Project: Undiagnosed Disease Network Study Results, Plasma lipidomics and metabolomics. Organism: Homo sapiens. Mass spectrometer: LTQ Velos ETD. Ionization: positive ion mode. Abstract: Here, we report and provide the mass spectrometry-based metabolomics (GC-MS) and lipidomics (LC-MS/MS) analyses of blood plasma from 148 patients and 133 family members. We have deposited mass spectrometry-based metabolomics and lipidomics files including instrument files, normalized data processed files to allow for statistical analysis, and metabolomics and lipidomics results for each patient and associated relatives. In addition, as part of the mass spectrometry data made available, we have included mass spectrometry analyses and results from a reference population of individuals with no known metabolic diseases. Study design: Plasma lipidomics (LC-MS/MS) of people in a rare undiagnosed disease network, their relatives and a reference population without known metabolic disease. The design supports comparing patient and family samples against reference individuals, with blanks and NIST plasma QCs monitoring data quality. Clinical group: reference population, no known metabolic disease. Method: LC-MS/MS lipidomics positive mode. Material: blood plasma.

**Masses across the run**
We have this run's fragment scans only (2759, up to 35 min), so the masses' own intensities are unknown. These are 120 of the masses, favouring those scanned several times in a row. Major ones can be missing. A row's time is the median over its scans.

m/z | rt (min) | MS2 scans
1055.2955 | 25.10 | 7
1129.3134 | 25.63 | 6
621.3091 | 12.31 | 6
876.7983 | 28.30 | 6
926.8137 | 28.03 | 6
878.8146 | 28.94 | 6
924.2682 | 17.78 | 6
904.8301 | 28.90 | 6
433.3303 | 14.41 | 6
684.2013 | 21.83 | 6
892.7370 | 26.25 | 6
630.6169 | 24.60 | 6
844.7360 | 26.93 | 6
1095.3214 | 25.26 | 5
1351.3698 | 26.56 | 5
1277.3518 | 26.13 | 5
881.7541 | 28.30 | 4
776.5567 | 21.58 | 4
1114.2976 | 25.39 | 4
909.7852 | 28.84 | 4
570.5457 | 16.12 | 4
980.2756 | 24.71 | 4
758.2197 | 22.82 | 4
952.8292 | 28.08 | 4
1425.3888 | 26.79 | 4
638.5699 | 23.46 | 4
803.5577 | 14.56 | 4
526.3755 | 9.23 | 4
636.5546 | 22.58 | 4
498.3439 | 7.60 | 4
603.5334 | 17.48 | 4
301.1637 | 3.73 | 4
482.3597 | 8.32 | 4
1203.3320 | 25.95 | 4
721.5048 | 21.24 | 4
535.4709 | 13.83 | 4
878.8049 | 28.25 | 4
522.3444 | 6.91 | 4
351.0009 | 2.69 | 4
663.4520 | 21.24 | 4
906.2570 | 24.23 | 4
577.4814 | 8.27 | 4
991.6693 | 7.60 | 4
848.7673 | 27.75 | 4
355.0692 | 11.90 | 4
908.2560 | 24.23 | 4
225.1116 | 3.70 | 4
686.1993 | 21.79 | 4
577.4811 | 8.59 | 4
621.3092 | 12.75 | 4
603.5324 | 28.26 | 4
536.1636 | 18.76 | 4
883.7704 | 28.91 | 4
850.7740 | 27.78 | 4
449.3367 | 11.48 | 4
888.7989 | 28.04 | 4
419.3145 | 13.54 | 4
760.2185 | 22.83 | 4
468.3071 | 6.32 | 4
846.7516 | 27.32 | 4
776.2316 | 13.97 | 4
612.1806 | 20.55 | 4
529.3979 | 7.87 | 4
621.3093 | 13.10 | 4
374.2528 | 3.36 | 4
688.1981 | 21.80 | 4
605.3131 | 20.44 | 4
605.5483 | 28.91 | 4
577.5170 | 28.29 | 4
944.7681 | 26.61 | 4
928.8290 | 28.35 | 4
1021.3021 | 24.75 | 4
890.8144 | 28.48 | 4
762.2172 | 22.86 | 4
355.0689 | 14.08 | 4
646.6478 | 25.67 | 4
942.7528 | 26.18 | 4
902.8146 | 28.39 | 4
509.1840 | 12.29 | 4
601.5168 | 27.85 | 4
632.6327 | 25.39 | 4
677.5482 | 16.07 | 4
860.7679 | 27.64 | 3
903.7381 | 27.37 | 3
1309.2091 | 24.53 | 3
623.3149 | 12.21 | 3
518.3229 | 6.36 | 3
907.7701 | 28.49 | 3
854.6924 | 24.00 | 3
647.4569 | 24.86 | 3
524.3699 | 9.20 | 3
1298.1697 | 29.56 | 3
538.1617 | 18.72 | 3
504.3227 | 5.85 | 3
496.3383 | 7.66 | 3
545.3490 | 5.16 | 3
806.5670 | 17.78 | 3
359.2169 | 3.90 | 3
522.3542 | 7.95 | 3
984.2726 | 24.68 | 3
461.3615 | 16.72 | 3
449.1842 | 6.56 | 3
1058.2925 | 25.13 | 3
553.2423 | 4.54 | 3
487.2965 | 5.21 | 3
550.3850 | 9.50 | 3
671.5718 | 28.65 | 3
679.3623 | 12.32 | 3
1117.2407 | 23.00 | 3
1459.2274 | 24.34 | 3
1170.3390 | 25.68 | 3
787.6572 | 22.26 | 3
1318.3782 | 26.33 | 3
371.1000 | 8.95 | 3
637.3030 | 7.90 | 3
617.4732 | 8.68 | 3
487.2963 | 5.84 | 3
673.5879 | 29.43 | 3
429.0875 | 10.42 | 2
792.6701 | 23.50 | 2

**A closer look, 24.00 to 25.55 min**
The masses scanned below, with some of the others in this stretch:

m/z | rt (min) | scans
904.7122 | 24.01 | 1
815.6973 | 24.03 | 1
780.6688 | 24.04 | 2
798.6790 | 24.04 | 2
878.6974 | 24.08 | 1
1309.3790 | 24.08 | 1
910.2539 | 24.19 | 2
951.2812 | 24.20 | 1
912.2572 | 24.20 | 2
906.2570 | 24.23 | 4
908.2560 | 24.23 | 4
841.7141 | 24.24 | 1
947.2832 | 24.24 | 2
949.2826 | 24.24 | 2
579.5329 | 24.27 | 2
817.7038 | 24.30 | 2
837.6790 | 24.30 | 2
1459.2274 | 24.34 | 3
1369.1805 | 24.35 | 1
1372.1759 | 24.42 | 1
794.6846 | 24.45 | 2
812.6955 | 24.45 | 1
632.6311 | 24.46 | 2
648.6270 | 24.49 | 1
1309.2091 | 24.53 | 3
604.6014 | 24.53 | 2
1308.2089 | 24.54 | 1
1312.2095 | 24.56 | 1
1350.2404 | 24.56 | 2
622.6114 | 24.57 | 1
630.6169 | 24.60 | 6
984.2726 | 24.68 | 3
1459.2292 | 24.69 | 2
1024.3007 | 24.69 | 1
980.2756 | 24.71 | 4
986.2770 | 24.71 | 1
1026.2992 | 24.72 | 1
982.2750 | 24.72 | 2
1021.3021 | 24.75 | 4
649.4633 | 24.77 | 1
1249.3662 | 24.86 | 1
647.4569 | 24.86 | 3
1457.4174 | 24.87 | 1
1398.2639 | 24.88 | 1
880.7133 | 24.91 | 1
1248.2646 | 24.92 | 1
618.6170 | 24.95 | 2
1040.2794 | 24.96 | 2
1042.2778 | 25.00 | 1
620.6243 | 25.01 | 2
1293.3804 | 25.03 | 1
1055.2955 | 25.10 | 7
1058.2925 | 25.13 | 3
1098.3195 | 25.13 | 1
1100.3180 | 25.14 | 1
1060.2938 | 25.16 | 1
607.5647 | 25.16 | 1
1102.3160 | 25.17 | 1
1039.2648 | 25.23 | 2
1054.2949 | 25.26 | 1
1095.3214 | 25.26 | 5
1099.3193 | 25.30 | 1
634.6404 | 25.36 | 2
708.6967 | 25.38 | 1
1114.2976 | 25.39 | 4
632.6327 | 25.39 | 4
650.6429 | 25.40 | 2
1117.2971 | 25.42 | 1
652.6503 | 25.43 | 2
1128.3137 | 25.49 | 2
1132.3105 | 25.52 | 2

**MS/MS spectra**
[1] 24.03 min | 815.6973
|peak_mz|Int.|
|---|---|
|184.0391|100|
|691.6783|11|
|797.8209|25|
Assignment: Ion formula C47H96N2O6P+; adduct and structure open.

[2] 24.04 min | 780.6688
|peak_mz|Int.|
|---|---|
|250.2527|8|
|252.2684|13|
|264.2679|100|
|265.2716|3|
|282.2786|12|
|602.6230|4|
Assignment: C47H90NO7+; most likely C47H91NO8 as [M+H-H2O]+. No structure assigned. Likely class: Sphingolipids.
Assigned peaks: m/z 250.2527 C17H32N+ | m/z 252.2684 C17H34N+ | m/z 264.2679 C18H34N+ | m/z 282.2786 C18H36NO+ | m/z 602.6230 C41H80NO+

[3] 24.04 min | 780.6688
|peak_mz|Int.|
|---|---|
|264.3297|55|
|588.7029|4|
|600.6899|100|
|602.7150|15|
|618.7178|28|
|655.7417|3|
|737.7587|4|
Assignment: Ion formula C47H90NO7+; adduct and structure open. A better scan would help confirm this. Some main peaks are unassigned, so the spectrum may be mixed.

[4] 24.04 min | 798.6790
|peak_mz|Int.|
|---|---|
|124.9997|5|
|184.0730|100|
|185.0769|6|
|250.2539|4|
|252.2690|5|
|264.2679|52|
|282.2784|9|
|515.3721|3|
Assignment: Lipid: HexCer 18:1;O2/23:0 (C47H91NO8, [M+H]+). Double-bond positions are not determined.
Assigned peaks: m/z 252.2690 C17H34N+ | m/z 264.2679 C18H34N+ | m/z 282.2784 C18H36NO+

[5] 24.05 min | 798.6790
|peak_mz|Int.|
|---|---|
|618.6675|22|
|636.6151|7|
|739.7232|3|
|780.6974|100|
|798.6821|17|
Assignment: Ion formula C47H92NO8+; adduct and structure open. A better scan would help confirm this. Some main peaks are unassigned, so the spectrum may be mixed.

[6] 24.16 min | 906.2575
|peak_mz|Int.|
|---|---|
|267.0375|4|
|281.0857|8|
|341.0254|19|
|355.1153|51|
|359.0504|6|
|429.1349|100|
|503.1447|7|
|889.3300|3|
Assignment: Reads as siloxane background ion. A better scan would help confirm this.

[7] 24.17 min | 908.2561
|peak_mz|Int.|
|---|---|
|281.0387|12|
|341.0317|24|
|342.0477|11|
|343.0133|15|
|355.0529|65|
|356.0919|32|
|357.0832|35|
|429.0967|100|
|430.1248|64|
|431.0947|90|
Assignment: Reads as siloxane background ion. A better scan would help confirm this.

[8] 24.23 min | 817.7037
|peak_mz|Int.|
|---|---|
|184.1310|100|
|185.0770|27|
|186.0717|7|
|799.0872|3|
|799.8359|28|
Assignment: Ion formula probably C47H96N2O6P+. What was isolated is the M+2 isotope of that ion.

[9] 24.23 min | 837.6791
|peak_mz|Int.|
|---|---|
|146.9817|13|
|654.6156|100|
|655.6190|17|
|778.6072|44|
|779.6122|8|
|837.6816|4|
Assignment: C47H95N2NaO6P+; most likely C47H95N2O6P as [M+Na]+. No structure assigned. Likely class: Sphingolipids.
Assigned peaks: m/z 146.9817 C2H5NaO4P+ | m/z 778.6072 C44H86NNaO6P+ (C3H9N lost) | m/z 837.6816 C47H95N2NaO6P+ (precursor)

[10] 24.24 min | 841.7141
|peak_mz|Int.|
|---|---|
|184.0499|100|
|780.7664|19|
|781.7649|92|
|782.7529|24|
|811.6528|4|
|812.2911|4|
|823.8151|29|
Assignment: Ion formula probably C49H98N2O6P+. A better scan would help confirm this. Some main peaks are unassigned, so the spectrum may be mixed.

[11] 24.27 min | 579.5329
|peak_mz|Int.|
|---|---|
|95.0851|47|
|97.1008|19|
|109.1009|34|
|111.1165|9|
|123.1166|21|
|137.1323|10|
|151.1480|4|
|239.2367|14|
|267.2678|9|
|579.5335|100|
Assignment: Ion formula C37H71O4+; adduct and structure open. Likely class: Glycerolipids.
Assigned peaks: m/z 95.0851 C7H11+ | m/z 97.1008 C7H13+ | m/z 109.1009 C8H13+ | m/z 111.1165 C8H15+ | m/z 123.1166 C9H15+ | m/z 137.1323 C10H17+ | m/z 151.1480 C11H19+ | m/z 239.2367 C16H31O+ | m/z 267.2678 C18H35O+ | m/z 579.5335 C37H71O4+ (precursor)

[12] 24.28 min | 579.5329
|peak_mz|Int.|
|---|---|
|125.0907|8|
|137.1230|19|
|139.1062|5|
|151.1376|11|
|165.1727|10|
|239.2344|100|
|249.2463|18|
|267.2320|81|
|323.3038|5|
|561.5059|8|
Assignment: Ion formula C37H71O4+; adduct and structure open. A better scan would help confirm this.

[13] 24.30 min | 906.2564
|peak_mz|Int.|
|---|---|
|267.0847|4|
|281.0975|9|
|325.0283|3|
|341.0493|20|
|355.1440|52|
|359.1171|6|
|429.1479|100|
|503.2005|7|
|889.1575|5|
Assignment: Reads as siloxane background ion. A better scan would help confirm this.

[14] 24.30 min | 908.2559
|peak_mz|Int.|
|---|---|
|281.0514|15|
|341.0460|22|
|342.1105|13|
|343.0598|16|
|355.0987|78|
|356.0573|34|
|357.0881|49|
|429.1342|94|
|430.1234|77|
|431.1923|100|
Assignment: Reads as siloxane background ion. A better scan would help confirm this.

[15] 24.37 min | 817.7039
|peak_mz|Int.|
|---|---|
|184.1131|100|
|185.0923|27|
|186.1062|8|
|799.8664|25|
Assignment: Tentatively the lipid SM 42:1;O2 (C47H96N2O6P, [M]+). What was isolated is the M+2 isotope of that ion.

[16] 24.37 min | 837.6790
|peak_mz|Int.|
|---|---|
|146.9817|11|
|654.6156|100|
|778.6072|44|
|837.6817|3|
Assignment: Probably SM 42:1;O2, C47H95N2O6P, as [M+Na]+.
Assigned peaks: m/z 146.9817 C2H5NaO4P+ | m/z 778.6072 C44H86NNaO6P+ (C3H9N lost) | m/z 837.6817 C47H95N2NaO6P+ (precursor)

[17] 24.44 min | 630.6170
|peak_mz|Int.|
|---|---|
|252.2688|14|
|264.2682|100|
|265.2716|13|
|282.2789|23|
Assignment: Lipid: Cer 18:1;O2/24:1 (C42H81NO3, [M+H-H2O]+).
Assigned peaks: m/z 252.2688 C17H34N+ | m/z 264.2682 C18H34N+ | m/z 282.2789 C18H36NO+

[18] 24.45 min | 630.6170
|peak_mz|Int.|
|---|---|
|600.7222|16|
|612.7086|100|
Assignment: Reads as inorganic or metal-containing ion.

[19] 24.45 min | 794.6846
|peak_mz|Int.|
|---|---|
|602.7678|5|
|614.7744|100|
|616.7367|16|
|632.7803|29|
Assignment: Ion formula C48H92NO7+; adduct and structure open. A better scan would help confirm this. Some main peaks are unassigned, so the spectrum may be mixed.

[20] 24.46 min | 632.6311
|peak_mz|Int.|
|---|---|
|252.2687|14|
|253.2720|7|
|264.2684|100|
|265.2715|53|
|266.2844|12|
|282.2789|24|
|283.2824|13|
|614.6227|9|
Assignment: ceramide; Cer 18:1;O2/24:0; C42H83NO3; [M+H-H2O]+.
Assigned peaks: m/z 252.2687 C17H34N+ | m/z 264.2684 C18H34N+ | m/z 266.2844 C18H36N+ | m/z 282.2789 C18H36NO+ | m/z 614.6227 C42H80NO+ (H2O lost)

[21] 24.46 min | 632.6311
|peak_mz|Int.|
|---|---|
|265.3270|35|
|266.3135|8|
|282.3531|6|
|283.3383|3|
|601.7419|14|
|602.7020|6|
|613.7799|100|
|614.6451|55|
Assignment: Ion formula C42H82NO2+; adduct and structure open. A better scan would help confirm this. Some main peaks are unassigned, so the spectrum may be mixed.

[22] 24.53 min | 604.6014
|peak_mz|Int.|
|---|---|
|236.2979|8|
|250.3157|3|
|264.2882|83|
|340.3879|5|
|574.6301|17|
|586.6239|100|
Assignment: Reads as inorganic or metal-containing ion.

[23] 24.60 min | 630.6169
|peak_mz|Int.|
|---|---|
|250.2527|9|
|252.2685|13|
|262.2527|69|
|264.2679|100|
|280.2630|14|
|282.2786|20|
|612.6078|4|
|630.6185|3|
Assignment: Fragments are those of a ceramide. Mass fits Cer 42:2;O2, C42H81NO3, as [M+H-H2O]+. Sum composition; the individual chains are not resolved.
Assigned peaks: m/z 250.2527 C17H32N+ | m/z 252.2685 C17H34N+ | m/z 262.2527 C18H32N+ | m/z 264.2679 C18H34N+ | m/z 280.2630 C18H34NO+ | m/z 282.2786 C18H36NO+ | m/z 630.6185 C42H80NO2+ (precursor)

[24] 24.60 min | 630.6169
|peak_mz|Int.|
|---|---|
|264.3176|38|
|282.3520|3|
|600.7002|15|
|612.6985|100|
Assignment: Ion formula probably C42H80NO2+. A better scan would help confirm this. Some main peaks are unassigned, so the spectrum may be mixed.

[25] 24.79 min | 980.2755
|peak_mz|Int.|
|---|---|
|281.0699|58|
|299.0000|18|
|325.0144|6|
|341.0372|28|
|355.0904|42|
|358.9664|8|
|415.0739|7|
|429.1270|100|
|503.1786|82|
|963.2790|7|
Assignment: C45H51NNaO22+; most likely C45H51NO22 as [M+Na]+. No structure assigned. A better scan would help confirm this.
Assigned peaks: m/z 299.0000 C9H8NaO10+ | m/z 355.0904 C15H17NO9+• | m/z 429.1270 C33H17O+ | m/z 503.1786 C40H23+

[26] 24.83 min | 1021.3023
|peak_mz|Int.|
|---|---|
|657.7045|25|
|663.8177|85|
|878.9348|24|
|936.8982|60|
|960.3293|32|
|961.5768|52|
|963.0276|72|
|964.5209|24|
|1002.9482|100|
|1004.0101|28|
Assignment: Ion formula probably C47H54N2NaO22+. This ion alone may not settle the call. Some main peaks are unassigned, so the spectrum may be mixed.

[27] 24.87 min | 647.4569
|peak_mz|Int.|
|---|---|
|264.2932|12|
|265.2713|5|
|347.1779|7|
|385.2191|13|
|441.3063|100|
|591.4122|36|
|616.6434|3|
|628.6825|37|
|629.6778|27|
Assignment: Ion formula probably C42H64O3P+. A better scan would help confirm this.

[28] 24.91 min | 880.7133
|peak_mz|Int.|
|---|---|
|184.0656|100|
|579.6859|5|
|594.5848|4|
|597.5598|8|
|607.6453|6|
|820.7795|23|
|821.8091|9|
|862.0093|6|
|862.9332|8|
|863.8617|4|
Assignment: Ion formula C52H99NO7P+; adduct and structure open. A better scan would help confirm this.

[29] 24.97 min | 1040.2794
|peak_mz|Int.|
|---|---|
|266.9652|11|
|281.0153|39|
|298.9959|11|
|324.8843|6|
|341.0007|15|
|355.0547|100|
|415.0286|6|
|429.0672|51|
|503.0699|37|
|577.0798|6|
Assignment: Reads as siloxane background ion. A better scan would help confirm this.

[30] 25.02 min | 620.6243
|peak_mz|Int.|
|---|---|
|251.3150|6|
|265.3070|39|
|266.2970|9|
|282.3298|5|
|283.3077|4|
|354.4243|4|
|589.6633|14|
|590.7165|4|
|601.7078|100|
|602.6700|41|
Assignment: Reads as inorganic or metal-containing ion. A better scan would help confirm this.

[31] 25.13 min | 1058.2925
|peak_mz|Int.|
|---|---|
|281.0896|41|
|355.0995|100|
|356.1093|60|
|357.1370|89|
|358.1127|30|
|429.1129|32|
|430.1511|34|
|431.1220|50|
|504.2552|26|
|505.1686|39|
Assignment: Reads as siloxane background ion. A better scan would help confirm this.

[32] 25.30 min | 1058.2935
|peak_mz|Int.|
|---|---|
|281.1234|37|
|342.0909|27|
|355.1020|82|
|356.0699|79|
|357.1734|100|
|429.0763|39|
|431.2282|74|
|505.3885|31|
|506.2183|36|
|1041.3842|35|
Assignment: Reads as siloxane background ion. A better scan would help confirm this.

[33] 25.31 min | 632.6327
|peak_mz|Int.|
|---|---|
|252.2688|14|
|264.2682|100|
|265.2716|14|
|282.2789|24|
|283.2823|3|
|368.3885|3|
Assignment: Ion formula C42H82NO2+; adduct and structure open. Likely class: Sphingolipids.
Assigned peaks: m/z 252.2688 C17H34N+ | m/z 264.2682 C18H34N+ | m/z 282.2789 C18H36NO+

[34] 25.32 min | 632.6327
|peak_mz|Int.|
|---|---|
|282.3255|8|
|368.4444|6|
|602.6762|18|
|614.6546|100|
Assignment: Ion formula probably C42H82NO2+. A better scan would help confirm this. Some main peaks are unassigned, so the spectrum may be mixed.

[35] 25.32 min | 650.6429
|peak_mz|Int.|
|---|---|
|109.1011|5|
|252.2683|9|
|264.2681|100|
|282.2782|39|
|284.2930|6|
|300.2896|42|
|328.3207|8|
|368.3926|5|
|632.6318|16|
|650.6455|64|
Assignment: Lipid: Cer 18:1;O2/24:0 (C42H83NO3, [M+H]+).
Assigned peaks: m/z 109.1011 C8H13+ | m/z 252.2683 C17H34N+ | m/z 264.2681 C18H34N+ | m/z 282.2782 C18H36NO+ | m/z 300.2896 C18H38NO2+ | m/z 328.3207 C20H42NO2+ | m/z 632.6318 C42H82NO2+ (H2O lost) | m/z 650.6455 C42H84NO3+ (precursor)

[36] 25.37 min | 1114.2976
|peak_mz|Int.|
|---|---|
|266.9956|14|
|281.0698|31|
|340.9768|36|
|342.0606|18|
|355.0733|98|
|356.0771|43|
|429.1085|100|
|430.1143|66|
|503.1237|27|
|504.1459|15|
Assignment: Reads as siloxane background ion. A better scan would help confirm this.

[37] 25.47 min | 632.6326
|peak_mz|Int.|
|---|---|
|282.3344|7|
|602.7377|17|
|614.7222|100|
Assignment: Appears at about the same time as scan 35, and together they fit one molecule, C42H83NO3, as [M+H]+ there and [M+H-H2O]+ here. From this scan alone: Reads as inorganic or metal-containing ion.

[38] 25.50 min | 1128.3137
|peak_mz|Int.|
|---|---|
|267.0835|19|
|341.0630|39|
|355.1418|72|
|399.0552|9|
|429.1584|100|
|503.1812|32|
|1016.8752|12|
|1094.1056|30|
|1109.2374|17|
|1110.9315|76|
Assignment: Reads as siloxane background ion. A better scan would help confirm this.

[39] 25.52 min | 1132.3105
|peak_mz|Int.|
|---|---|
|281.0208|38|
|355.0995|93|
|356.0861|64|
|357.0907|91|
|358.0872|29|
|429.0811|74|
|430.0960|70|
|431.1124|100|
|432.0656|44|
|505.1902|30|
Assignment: Reads as siloxane background ion. A better scan would help confirm this.

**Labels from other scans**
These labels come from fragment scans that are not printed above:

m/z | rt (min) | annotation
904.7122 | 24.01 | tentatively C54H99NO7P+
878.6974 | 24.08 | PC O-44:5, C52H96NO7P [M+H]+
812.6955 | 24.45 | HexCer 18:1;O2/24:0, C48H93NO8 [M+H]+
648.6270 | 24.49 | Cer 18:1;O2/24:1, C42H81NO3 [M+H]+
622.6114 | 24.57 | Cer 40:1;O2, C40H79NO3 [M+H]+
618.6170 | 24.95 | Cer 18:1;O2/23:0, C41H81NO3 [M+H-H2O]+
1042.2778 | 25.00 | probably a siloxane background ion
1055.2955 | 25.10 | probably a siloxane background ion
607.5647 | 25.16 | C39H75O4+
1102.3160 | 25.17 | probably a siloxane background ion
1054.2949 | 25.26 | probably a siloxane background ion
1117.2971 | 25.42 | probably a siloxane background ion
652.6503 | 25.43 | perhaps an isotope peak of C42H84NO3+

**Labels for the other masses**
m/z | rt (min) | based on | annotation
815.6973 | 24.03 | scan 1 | probably C47H96N2O6P+
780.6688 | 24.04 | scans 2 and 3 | probably C47H91NO8 [M+H-H2O]+
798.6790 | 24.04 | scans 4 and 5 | HexCer 18:1;O2/23:0, C47H91NO8 [M+H]+
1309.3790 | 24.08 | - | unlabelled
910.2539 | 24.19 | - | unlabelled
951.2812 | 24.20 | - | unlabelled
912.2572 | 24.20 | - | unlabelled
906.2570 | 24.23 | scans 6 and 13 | probably a siloxane background ion
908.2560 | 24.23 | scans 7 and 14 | probably a siloxane background ion
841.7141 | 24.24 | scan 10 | tentatively C49H98N2O6P+ (the spectrum may be mixed)
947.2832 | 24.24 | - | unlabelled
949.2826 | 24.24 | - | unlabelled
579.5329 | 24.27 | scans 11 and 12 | C37H71O4+
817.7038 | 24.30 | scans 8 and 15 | perhaps an isotope peak of C47H96N2O6P+
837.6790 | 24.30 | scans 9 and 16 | likely SM 42:1;O2, C47H95N2O6P [M+Na]+
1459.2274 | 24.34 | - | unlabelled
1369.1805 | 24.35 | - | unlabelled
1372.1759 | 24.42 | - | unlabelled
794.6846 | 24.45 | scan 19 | probably C48H92NO7+ (the spectrum may be mixed)
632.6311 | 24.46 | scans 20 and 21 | Cer 18:1;O2/24:0, C42H83NO3 [M+H-H2O]+
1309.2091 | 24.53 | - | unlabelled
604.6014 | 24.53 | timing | probably [M+H-H2O]+ of the molecule that gives 622.6114 (Cer 40:1;O2)
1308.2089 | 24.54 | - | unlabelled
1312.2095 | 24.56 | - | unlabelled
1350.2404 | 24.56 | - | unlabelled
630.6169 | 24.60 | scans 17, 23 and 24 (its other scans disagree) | Cer 18:1;O2/24:1, C42H81NO3 [M+H-H2O]+
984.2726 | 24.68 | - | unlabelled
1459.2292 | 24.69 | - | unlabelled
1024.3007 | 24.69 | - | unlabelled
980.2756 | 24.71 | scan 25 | probably C45H51NO22 [M+Na]+
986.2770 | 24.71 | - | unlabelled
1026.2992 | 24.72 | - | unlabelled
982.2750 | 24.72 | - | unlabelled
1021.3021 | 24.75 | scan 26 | tentatively C47H54N2NaO22+ (the spectrum may be mixed)
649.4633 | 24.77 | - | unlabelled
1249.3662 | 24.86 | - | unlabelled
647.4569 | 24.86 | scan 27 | tentatively C42H64O3P+
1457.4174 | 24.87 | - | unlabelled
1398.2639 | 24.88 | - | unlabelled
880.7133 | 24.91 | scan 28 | probably C52H99NO7P+
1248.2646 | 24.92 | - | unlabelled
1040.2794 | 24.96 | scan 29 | probably a siloxane background ion
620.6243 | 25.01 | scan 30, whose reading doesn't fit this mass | unlabelled
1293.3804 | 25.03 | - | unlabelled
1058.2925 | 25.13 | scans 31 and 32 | probably a siloxane background ion
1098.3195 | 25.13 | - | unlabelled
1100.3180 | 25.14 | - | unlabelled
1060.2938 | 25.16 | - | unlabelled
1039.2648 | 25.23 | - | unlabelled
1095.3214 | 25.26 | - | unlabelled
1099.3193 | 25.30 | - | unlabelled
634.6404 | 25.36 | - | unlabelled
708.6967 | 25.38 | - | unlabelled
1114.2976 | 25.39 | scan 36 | probably a siloxane background ion
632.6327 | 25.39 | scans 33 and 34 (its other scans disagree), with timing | probably [M+H-H2O]+ of the molecule that gives 650.6429 (Cer 18:1;O2/24:0)
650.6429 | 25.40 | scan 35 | Cer 18:1;O2/24:0, C42H83NO3 [M+H]+
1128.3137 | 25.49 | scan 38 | probably a siloxane background ion
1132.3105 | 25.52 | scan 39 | probably a siloxane background ion

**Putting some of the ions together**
- At 24.57 min, 2 masses probably come from one molecule, Cer 40:1;O2 (C40H79NO3): 622.6114 [M+H]+ and 604.6014 [M+H-H2O]+.
- At 25.40 min, 2 masses probably come from one molecule, Cer 18:1;O2/24:0 (C42H83NO3): 650.6429 [M+H]+ and 632.6327 [M+H-H2O]+.